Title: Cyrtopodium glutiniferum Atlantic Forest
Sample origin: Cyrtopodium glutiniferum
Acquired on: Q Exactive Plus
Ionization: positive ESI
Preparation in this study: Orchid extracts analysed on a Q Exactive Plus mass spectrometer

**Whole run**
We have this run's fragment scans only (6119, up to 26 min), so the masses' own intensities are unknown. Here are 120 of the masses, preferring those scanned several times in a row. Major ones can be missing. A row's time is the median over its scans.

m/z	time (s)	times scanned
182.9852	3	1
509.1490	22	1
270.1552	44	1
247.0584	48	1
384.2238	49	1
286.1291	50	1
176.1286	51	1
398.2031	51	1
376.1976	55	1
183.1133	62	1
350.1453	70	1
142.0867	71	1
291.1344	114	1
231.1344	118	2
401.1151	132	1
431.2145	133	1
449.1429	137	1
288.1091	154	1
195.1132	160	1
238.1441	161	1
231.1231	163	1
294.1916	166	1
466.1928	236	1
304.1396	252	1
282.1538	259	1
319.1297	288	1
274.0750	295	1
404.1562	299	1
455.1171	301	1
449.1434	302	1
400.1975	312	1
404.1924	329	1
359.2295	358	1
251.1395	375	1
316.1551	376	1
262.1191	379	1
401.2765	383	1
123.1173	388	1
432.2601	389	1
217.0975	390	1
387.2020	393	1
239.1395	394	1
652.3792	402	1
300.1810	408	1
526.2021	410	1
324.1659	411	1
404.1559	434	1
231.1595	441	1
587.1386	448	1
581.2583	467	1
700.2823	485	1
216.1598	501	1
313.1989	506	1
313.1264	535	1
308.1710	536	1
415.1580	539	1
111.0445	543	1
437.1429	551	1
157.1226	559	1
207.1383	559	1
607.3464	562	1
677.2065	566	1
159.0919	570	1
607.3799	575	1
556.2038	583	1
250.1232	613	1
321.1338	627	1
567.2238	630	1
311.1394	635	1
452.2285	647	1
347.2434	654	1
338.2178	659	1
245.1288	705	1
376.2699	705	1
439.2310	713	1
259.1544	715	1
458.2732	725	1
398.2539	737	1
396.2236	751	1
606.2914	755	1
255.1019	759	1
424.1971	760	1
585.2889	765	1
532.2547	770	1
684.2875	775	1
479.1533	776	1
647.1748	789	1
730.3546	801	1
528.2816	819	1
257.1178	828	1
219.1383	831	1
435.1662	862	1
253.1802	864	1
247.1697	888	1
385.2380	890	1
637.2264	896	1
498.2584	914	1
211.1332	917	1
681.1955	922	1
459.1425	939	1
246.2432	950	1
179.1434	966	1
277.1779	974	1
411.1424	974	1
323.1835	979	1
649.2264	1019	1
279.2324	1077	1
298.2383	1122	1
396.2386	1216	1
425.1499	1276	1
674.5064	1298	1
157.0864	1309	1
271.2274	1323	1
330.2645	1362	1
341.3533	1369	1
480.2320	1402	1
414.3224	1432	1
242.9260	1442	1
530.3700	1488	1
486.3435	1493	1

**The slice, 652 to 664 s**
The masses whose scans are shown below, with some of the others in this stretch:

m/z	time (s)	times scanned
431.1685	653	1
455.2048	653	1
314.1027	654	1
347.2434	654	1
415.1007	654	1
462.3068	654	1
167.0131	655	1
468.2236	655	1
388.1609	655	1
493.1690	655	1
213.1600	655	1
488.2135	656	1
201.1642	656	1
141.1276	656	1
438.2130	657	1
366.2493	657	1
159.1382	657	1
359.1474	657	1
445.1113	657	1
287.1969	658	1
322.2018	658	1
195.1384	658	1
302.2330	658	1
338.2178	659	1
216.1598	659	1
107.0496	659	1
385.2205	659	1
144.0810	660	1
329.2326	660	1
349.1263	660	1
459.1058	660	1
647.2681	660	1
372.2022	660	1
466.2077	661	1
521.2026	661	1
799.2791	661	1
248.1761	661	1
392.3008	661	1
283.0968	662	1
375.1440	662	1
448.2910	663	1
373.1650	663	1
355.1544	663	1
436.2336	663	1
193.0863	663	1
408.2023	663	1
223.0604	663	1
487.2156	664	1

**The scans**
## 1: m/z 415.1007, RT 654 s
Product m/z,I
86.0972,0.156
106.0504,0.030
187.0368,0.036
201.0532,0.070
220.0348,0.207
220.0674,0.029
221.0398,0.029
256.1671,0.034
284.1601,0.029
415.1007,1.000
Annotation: Small ions: 106.0504 C3H8NO3+, 86.0972 C5H12N+. Commonly read as 86.0972 (leucine or isoleucine immonium), though other structures fit.

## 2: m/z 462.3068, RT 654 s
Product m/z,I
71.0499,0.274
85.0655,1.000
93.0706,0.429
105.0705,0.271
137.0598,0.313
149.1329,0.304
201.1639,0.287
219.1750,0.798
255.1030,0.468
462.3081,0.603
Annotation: Best ion formula, uncertain: C23H44NO8+. This spectrum alone may not be enough to confirm it. Confidence 0.67.
Peak formulas, by exact mass: m/z 462.3081 C23H44NO8+ precursor; m/z 219.1750 C15H23O+; m/z 201.1639 C15H21+; m/z 149.1329 C11H17+; m/z 137.0598 C8H9O2+; m/z 105.0705 C8H9+; m/z 93.0706 C7H9+; m/z 85.0655 C5H9O+; m/z 71.0499 C4H7O+

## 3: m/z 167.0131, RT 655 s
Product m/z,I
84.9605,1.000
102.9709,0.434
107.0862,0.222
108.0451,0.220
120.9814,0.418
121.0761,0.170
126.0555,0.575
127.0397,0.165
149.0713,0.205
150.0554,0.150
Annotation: Reads as calcium adduct ion (CaC5H7N2O2+). Confidence 0.65.

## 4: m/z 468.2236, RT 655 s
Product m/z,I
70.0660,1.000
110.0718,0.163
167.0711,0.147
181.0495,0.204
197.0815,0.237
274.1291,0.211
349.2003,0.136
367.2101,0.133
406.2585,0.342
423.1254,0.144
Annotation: Small ions: 110.0718 C5H8N3+, 70.0660 C4H8N+. Commonly read as 110.0718 (histidine immonium), 70.0660 (proline immonium), though other structures fit.

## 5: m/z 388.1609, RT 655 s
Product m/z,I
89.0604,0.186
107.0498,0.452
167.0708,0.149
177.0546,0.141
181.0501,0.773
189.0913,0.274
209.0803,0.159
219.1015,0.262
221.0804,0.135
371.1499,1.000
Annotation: Likely formula C17H22O9 ([M+NH4]+, ion C17H26NO9+). Confidence 0.76.
Peak formulas, by exact mass: m/z 189.0913 C12H13O2+ (loss of C5H13NO7); m/z 181.0501 C9H9O4+; m/z 167.0708 C9H11O3+; m/z 107.0498 C7H7O+; m/z 89.0604 C4H9O2+

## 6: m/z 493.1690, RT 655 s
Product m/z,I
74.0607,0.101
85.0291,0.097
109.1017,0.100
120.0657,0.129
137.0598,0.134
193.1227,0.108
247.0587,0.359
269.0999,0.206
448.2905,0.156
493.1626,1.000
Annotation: Small ions: 120.0657 C4H10NO3+, 109.1017 C8H13+, 85.0291 C4H5O2+, 74.0607 C3H8NO+.

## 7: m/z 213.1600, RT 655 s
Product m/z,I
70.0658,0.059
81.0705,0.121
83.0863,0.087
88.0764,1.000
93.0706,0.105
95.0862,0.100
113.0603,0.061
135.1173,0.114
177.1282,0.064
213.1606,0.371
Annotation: Likely formula C11H20N2O2 ([M+H]+, ion C11H21N2O2+). Confidence 0.97.
Candidates for C11H20N2O2 [M+H]+, with the chance of each: N-cyclohexylmorpholine-4-carboxamide, O=C(NC1CCCCC1)N1CCOCC1 (15%); other (85%)
Peak formulas, by exact mass: m/z 213.1606 C11H21N2O2+ precursor; m/z 135.1173 C10H15+ (loss of CH6N2O2); m/z 113.0603 C6H9O2+ (loss of C5H12N2); m/z 95.0862 C7H11+ (loss of C4H10N2O2); m/z 93.0706 C7H9+ (loss of C4H12N2O2); m/z 88.0764 C4H10NO+ (loss of C7H11NO); m/z 83.0863 C6H11+ (loss of C5H10N2O2); m/z 81.0705 C6H9+ (loss of C5H12N2O2); m/z 70.0658 C4H8N+ (loss of C7H13NO2)

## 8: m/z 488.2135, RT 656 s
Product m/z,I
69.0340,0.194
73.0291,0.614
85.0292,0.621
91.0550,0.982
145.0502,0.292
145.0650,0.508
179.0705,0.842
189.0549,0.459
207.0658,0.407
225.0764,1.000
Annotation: Likely formula C22H30O11 ([M+NH4]+, ion C22H34NO11+). Confidence 0.98.
Peak formulas, by exact mass: m/z 225.0764 C11H13O5+; m/z 207.0658 C11H11O4+; m/z 189.0549 C11H9O3+; m/z 179.0705 C10H11O3+; m/z 145.0650 C10H9O+; m/z 145.0502 C6H9O4+; m/z 91.0550 C7H7+; m/z 85.0292 C4H5O2+; m/z 73.0291 C3H5O2+; m/z 69.0340 C4H5O+

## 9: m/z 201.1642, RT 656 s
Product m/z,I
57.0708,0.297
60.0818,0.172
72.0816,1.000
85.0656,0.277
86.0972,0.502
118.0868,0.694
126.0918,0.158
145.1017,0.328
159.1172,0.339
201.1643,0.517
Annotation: Precursor loses C3H6 to 159.1172, C4H8 to 145.1017. Small ions: 159.1172 C12H15+, 145.1017 C11H13+.

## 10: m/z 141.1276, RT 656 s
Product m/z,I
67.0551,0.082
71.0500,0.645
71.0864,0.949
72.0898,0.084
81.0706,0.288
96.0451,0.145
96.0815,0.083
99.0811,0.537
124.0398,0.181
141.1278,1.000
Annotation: Likely formula C9H16O ([M+H]+, ion C9H17O+). Confidence 0.72.
Candidates for C9H16O [M+H]+, with the chance of each: 1-Nonen-4-one, C=CCC(=O)CCCCC (12%); other (88%)
Peak formulas, by exact mass: m/z 141.1278 C9H17O+ precursor; m/z 99.0811 C6H11O+ (loss of C3H6); m/z 81.0706 C6H9+ (loss of C3H8O); m/z 71.0864 C5H11+ (loss of C4H6O); m/z 71.0500 C4H7O+ (loss of C5H10); m/z 67.0551 C5H7+ (loss of C4H10O)

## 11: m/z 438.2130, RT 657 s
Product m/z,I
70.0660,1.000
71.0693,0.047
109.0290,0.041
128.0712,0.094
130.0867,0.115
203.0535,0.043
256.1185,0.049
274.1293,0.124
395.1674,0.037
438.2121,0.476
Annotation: Best ion formula, uncertain: C22H32NO8+. Confidence 0.65.
Peak formulas, by exact mass: m/z 438.2121 C22H32NO8+ precursor; m/z 274.1293 C12H20NO6+ (loss of C10H12O2); m/z 256.1185 C12H18NO5+ (loss of C10H14O3); m/z 130.0867 C6H12NO2+; m/z 128.0712 C6H10NO2+; m/z 109.0290 C6H5O2+; m/z 70.0660 C4H8N+

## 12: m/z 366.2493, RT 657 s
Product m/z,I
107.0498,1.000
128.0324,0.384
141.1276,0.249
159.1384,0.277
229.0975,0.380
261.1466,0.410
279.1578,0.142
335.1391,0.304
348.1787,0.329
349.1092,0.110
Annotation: Small ions: 159.1384 C9H19O2+, 107.0498 C7H7O+.

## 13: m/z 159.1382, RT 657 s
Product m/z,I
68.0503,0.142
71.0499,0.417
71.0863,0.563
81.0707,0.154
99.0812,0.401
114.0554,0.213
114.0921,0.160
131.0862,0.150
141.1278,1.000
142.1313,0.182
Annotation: Likely formula C9H18O2 ([M+H]+, ion C9H19O2+). Confidence 0.98.
Candidates for C9H18O2 [M+H]+, with the chance of each: 1-hydroxynonan-4-one, CCCCCC(=O)CCCO (19%); other (81%)
Peak formulas, by exact mass: m/z 141.1278 C9H17O+ (loss of H2O); m/z 99.0812 C6H11O+ (loss of C3H8O); m/z 81.0707 C6H9+; m/z 71.0863 C5H11+ (loss of C4H8O2); m/z 71.0499 C4H7O+ (loss of C5H12O)

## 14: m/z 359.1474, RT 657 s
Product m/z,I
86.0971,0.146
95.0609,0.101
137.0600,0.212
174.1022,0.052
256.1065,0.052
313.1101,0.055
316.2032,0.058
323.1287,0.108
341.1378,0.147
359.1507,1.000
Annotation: Precursor loses H2O to 341.1378. Small ions: 95.0609 C5H7N2+, 86.0971 C5H12N+. Commonly read as 86.0971 (leucine or isoleucine immonium), though other structures fit.

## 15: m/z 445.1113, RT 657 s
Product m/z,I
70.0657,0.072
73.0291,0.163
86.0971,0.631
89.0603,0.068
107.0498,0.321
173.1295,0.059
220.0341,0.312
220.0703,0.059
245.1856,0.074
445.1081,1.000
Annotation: Small ions: 173.1295 C8H17N2O2+, 107.0498 C7H7O+, 89.0603 C4H9O2+, 86.0971 C5H12N+, 73.0291 C3H5O2+, 70.0657 C4H8N+. Commonly read as 86.0971 (leucine or isoleucine immonium), though other structures fit.

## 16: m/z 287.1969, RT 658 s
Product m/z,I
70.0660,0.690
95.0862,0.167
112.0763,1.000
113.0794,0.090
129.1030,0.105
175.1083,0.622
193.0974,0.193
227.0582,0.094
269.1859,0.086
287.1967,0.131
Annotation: Likely formula C14H26N2O4 ([M+H]+, ion C14H27N2O4+). Confidence 0.83. Class: Carboxylic acids and derivatives.
Candidates for C14H26N2O4 [M+H]+, with the chance of each: CCCCCCC(=O)NCCCC(NC(C)=O)C(=O)O (in silico) (5%); CCCCCCC(=O)NC(CCCNC(C)=O)C(=O)O (in silico) (5%); other (90%)
Peak formulas, by exact mass: m/z 287.1967 C14H27N2O4+ precursor; m/z 175.1083 C7H15N2O3+ (loss of C7H12O); m/z 129.1030 C6H13N2O+ (loss of C8H14O3); m/z 112.0763 C6H10NO+ (loss of C8H17NO3); m/z 95.0862 C7H11+ (loss of C7H16N2O4); m/z 70.0660 C4H8N+

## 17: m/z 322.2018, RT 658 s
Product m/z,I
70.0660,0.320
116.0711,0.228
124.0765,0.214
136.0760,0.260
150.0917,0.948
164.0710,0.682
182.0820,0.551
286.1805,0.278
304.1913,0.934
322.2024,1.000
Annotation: The ion is C18H28NO4+. Confidence 0.99.
Peak formulas, by exact mass: m/z 322.2024 C18H28NO4+ precursor; m/z 182.0820 C9H12NO3+ (loss of C9H16O); m/z 164.0710 C9H10NO2+ (loss of C9H18O2); m/z 150.0917 C9H12NO+ (loss of C9H16O3); m/z 136.0760 C8H10NO+ (loss of C10H18O3); m/z 124.0765 C7H10NO+ (loss of C11H18O3); m/z 116.0711 C5H10NO2+; m/z 70.0660 C4H8N+

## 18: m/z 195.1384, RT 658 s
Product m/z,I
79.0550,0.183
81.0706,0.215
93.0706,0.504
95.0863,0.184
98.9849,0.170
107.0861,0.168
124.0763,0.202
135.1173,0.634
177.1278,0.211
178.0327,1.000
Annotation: The ion is C12H19O2+. Confidence 1.00.
Peak formulas, by exact mass: m/z 177.1278 C12H17O+ (loss of H2O); m/z 135.1173 C10H15+ (loss of C2H4O2); m/z 107.0861 C8H11+ (loss of C4H8O2); m/z 95.0863 C7H11+ (loss of C5H8O2); m/z 93.0706 C7H9+ (loss of C5H10O2); m/z 81.0706 C6H9+ (loss of C6H10O2); m/z 79.0550 C6H7+ (loss of C6H12O2)

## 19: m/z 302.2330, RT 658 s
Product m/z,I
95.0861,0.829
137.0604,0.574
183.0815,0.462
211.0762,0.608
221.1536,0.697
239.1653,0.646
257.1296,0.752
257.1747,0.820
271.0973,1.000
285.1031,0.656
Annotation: Best ion formula, uncertain: C16H32NO4+.

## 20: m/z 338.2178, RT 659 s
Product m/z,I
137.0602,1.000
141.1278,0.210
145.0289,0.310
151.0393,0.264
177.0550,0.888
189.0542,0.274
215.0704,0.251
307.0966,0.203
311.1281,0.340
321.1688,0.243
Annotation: Best ion formula, uncertain: C15H32NO7+. A better scan would help confirm this. Confidence 0.72.
Peak formulas, by exact mass: m/z 177.0550 C10H9O3+; m/z 151.0393 C8H7O3+; m/z 145.0289 C9H5O2+; m/z 141.1278 C9H17O+ (loss of C6H15NO6); m/z 137.0602 C8H9O2+

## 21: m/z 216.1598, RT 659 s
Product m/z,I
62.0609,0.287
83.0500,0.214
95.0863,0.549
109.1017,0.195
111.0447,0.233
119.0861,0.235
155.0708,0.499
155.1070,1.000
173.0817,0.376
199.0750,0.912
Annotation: Likely formula C11H21NO3 ([M+H]+, ion C11H22NO3+). Confidence 0.77.
Peak formulas, by exact mass: m/z 155.1070 C9H15O2+ (loss of C2H7NO); m/z 119.0861 C9H11+; m/z 111.0447 C6H7O2+; m/z 109.1017 C8H13+ (loss of C3H9NO3); m/z 95.0863 C7H11+ (loss of C4H11NO3); m/z 83.0500 C5H7O+ (loss of C6H15NO2); m/z 62.0609 C2H8NO+ (loss of C9H14O2)

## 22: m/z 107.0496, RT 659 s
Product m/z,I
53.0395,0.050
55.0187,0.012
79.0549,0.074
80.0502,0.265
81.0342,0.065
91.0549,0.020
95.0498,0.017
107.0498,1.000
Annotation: The ion is C7H7O+.

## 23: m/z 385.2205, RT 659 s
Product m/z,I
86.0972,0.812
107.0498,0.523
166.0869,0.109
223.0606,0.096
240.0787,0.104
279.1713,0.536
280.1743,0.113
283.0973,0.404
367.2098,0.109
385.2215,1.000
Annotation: Small ions: 107.0498 C7H7O+, 86.0972 C5H12N+. Commonly read as 86.0972 (leucine or isoleucine immonium), though other structures fit.

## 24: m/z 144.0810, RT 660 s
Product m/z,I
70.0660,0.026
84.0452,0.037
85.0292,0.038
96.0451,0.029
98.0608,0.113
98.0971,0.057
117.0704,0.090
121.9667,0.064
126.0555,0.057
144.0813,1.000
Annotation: Best ion formula, uncertain: C10H10N+.

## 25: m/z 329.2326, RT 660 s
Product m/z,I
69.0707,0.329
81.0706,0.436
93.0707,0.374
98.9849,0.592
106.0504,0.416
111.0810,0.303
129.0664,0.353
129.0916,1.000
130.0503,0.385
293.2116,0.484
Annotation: Best ion formula, uncertain: C18H33O5+. Another ion of the same compound would help confirm this. Confidence 0.87.
Peak formulas, by exact mass: m/z 129.0916 C7H13O2+; m/z 111.0810 C7H11O+; m/z 93.0707 C7H9+; m/z 81.0706 C6H9+; m/z 69.0707 C5H9+

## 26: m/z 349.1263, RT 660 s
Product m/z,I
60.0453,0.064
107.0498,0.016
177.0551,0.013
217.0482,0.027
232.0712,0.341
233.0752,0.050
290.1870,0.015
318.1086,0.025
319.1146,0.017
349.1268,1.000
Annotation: Likely formula C16H22O7 ([M+Na]+, ion C16H22NaO7+). Confidence 0.98.
Candidates for C16H22O7 [M+Na]+, with the chance of each: COc1cc(C=CCO)cc(OC)c1OC(CO)COC(C)=O (in silico) (7%); COC(=O)C(C)(O)COc1c(OC)cc(C=CCO)cc1OC (in silico) (3%); other (90%)
Peak formulas, by exact mass: m/z 349.1268 C16H22NaO7+ precursor; m/z 232.0712 C11H13NaO4+•; m/z 217.0482 C10H10NaO4+ (loss of C6H12O3); m/z 107.0498 C7H7O+

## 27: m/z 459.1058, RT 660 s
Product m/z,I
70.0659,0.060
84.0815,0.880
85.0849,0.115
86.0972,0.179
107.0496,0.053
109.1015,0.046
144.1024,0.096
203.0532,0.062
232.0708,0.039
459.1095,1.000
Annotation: Small ions: 144.1024 C7H14NO2+, 109.1015 C8H13+, 107.0496 C7H7O+, 86.0972 C5H12N+, 84.0815 C5H10N+, 70.0659 C4H8N+. Commonly read as 86.0972 (leucine or isoleucine immonium), 84.0815 (lysine or pipecolate immonium), though other structures fit.

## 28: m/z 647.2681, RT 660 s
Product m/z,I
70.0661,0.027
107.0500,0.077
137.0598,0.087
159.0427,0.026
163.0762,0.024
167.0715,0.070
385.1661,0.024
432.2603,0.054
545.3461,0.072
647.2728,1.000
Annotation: Small ions: 167.0715 C9H11O3+, 107.0500 C7H7O+.

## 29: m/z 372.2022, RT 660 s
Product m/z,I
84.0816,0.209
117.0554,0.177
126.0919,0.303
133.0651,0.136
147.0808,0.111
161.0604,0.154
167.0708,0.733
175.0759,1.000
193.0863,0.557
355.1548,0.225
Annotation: The ion is C18H30NO7+. Confidence 0.91.
Peak formulas, by exact mass: m/z 193.0863 C11H13O3+ (loss of C7H17NO4); m/z 175.0759 C11H11O2+; m/z 167.0708 C9H11O3+; m/z 161.0604 C10H9O2+; m/z 147.0808 C10H11O+; m/z 133.0651 C9H9O+; m/z 117.0554 C5H9O3+

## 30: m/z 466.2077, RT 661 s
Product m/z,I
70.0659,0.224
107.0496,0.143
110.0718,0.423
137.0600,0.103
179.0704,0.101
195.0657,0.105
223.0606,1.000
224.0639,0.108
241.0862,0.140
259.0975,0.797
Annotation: Small ions: 110.0718 C5H8N3+, 107.0496 C7H7O+, 70.0659 C4H8N+. Commonly read as 110.0718 (histidine immonium), 70.0659 (proline immonium), though other structures fit.

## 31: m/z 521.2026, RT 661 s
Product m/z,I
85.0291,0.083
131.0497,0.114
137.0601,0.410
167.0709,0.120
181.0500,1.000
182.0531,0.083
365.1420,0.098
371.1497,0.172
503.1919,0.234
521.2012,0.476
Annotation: Likely formula C26H32O11 ([M+H]+, ion C26H33O11+). Confidence 0.97.
Peak formulas, by exact mass: m/z 521.2012 C26H33O11+ precursor; m/z 181.0500 C9H9O4+; m/z 167.0709 C9H11O3+; m/z 137.0601 C8H9O2+; m/z 131.0497 C9H7O+; m/z 85.0291 C4H5O2+

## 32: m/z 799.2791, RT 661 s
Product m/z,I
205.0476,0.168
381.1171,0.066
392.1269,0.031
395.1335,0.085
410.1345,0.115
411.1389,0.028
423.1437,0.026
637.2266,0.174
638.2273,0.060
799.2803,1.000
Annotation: Precursor loses C6H10O5 to 637.2266.

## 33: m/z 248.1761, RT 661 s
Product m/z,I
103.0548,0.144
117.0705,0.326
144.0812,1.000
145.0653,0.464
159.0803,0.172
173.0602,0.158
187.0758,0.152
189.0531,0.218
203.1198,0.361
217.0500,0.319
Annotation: Precursor loses C2H7N to 203.1198. Small ions: 145.0653 C10H9O+, 144.0812 C10H10N+, 117.0705 C9H9+, 103.0548 C8H7+.

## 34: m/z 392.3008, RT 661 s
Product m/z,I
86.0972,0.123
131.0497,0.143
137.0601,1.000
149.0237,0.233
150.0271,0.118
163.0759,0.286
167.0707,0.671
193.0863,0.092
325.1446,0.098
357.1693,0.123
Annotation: Ranked ion formulas (unconfirmed): C20H42NO6+ 0.54. Under C20H42NO6+: fragment formulas: 193.0863 C11H13O3+, 167.0707 C9H11O3+, 163.0759 C10H11O2+, 137.0601 C8H9O2+, 131.0497 C9H7O+.

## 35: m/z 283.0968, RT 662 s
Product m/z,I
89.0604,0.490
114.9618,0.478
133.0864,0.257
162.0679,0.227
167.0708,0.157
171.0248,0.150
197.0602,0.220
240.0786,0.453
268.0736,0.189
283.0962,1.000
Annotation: Small ions: 133.0864 C6H13O3+, 89.0604 C4H9O2+. Commonly read as 133.0864 (polyethylene glycol unit), 89.0604 (polyethylene glycol unit), though other structures fit.

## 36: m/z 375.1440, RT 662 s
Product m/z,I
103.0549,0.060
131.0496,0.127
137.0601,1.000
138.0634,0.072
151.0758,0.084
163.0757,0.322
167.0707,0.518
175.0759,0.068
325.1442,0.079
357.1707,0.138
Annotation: The ion is C20H23O7+. Confidence 1.00.
Peak formulas, by exact mass: m/z 175.0759 C11H11O2+; m/z 167.0707 C9H11O3+; m/z 163.0757 C10H11O2+; m/z 151.0758 C9H11O2+; m/z 137.0601 C8H9O2+; m/z 131.0496 C9H7O+; m/z 103.0549 C8H7+

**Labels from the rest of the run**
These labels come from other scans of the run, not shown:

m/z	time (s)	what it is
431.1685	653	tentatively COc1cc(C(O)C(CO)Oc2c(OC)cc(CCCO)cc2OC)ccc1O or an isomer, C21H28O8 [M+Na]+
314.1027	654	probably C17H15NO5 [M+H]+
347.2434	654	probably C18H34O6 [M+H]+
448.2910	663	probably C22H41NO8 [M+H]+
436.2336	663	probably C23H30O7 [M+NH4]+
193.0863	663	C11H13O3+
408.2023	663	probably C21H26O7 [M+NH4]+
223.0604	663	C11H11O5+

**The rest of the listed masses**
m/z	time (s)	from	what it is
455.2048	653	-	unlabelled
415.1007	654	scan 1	unlabelled
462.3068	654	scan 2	tentatively C23H44NO8+
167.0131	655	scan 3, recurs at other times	probably a calcium adduct ion (perhaps background, or a peak's tail)
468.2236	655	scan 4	unlabelled
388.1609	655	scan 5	probably C17H22O9 [M+NH4]+
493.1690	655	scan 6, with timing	probably [M+Na]+ of the molecule that gives 488.2135 (C22H30O11)
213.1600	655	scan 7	probably C11H20N2O2 [M+H]+
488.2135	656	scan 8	probably C22H30O11 [M+NH4]+
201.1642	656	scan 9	unlabelled
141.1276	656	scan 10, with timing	probably [M+H-H2O]+ of the molecule that gives 159.1382 (C9H18O2)
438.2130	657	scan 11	tentatively C22H32NO8+
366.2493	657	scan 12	unlabelled
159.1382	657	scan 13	probably C9H18O2 [M+H]+
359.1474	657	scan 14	unlabelled
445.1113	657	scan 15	unlabelled
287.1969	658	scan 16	probably C14H26N2O4 [M+H]+
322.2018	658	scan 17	C18H28NO4+
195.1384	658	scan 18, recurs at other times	C12H19O2+ (perhaps background, or a peak's tail)
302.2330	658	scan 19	tentatively C16H32NO4+
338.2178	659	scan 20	tentatively C15H32NO7+
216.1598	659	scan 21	probably C11H21NO3 [M+H]+
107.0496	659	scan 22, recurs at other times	probably C7H7O+ (perhaps background, or a peak's tail)
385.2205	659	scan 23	unlabelled
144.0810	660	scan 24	tentatively C10H10N+
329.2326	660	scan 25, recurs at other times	tentatively C18H33O5+ (perhaps background, or a peak's tail)
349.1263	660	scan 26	probably C16H22O7 [M+Na]+
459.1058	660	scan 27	unlabelled
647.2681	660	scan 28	unlabelled
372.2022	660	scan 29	C18H30NO7+
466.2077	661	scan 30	unlabelled
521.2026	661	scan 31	probably C26H32O11 [M+H]+
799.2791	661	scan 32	unlabelled
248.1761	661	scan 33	unlabelled
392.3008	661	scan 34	unlabelled
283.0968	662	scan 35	unlabelled
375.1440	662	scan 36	C20H23O7+
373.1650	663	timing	probably [M+H-H2O]+ of the molecule that gives 408.2023 (C21H26O7)
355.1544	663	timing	probably [M+H-2H2O]+ of the molecule that gives 408.2023 (C21H26O7)
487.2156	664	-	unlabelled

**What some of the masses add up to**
- At 656 s, 2 masses probably come from one molecule, C22H30O11: 488.2135 [M+NH4]+ and 493.1690 [M+Na]+.
- At 657 s, 2 masses probably come from one molecule, C9H18O2: 159.1382 [M+H]+ and 141.1276 [M+H-H2O]+.
- At 663 s, 3 masses probably come from one molecule, C21H26O7: 408.2023 [M+NH4]+, 373.1650 [M+H-H2O]+ and 355.1544 [M+H-2H2O]+.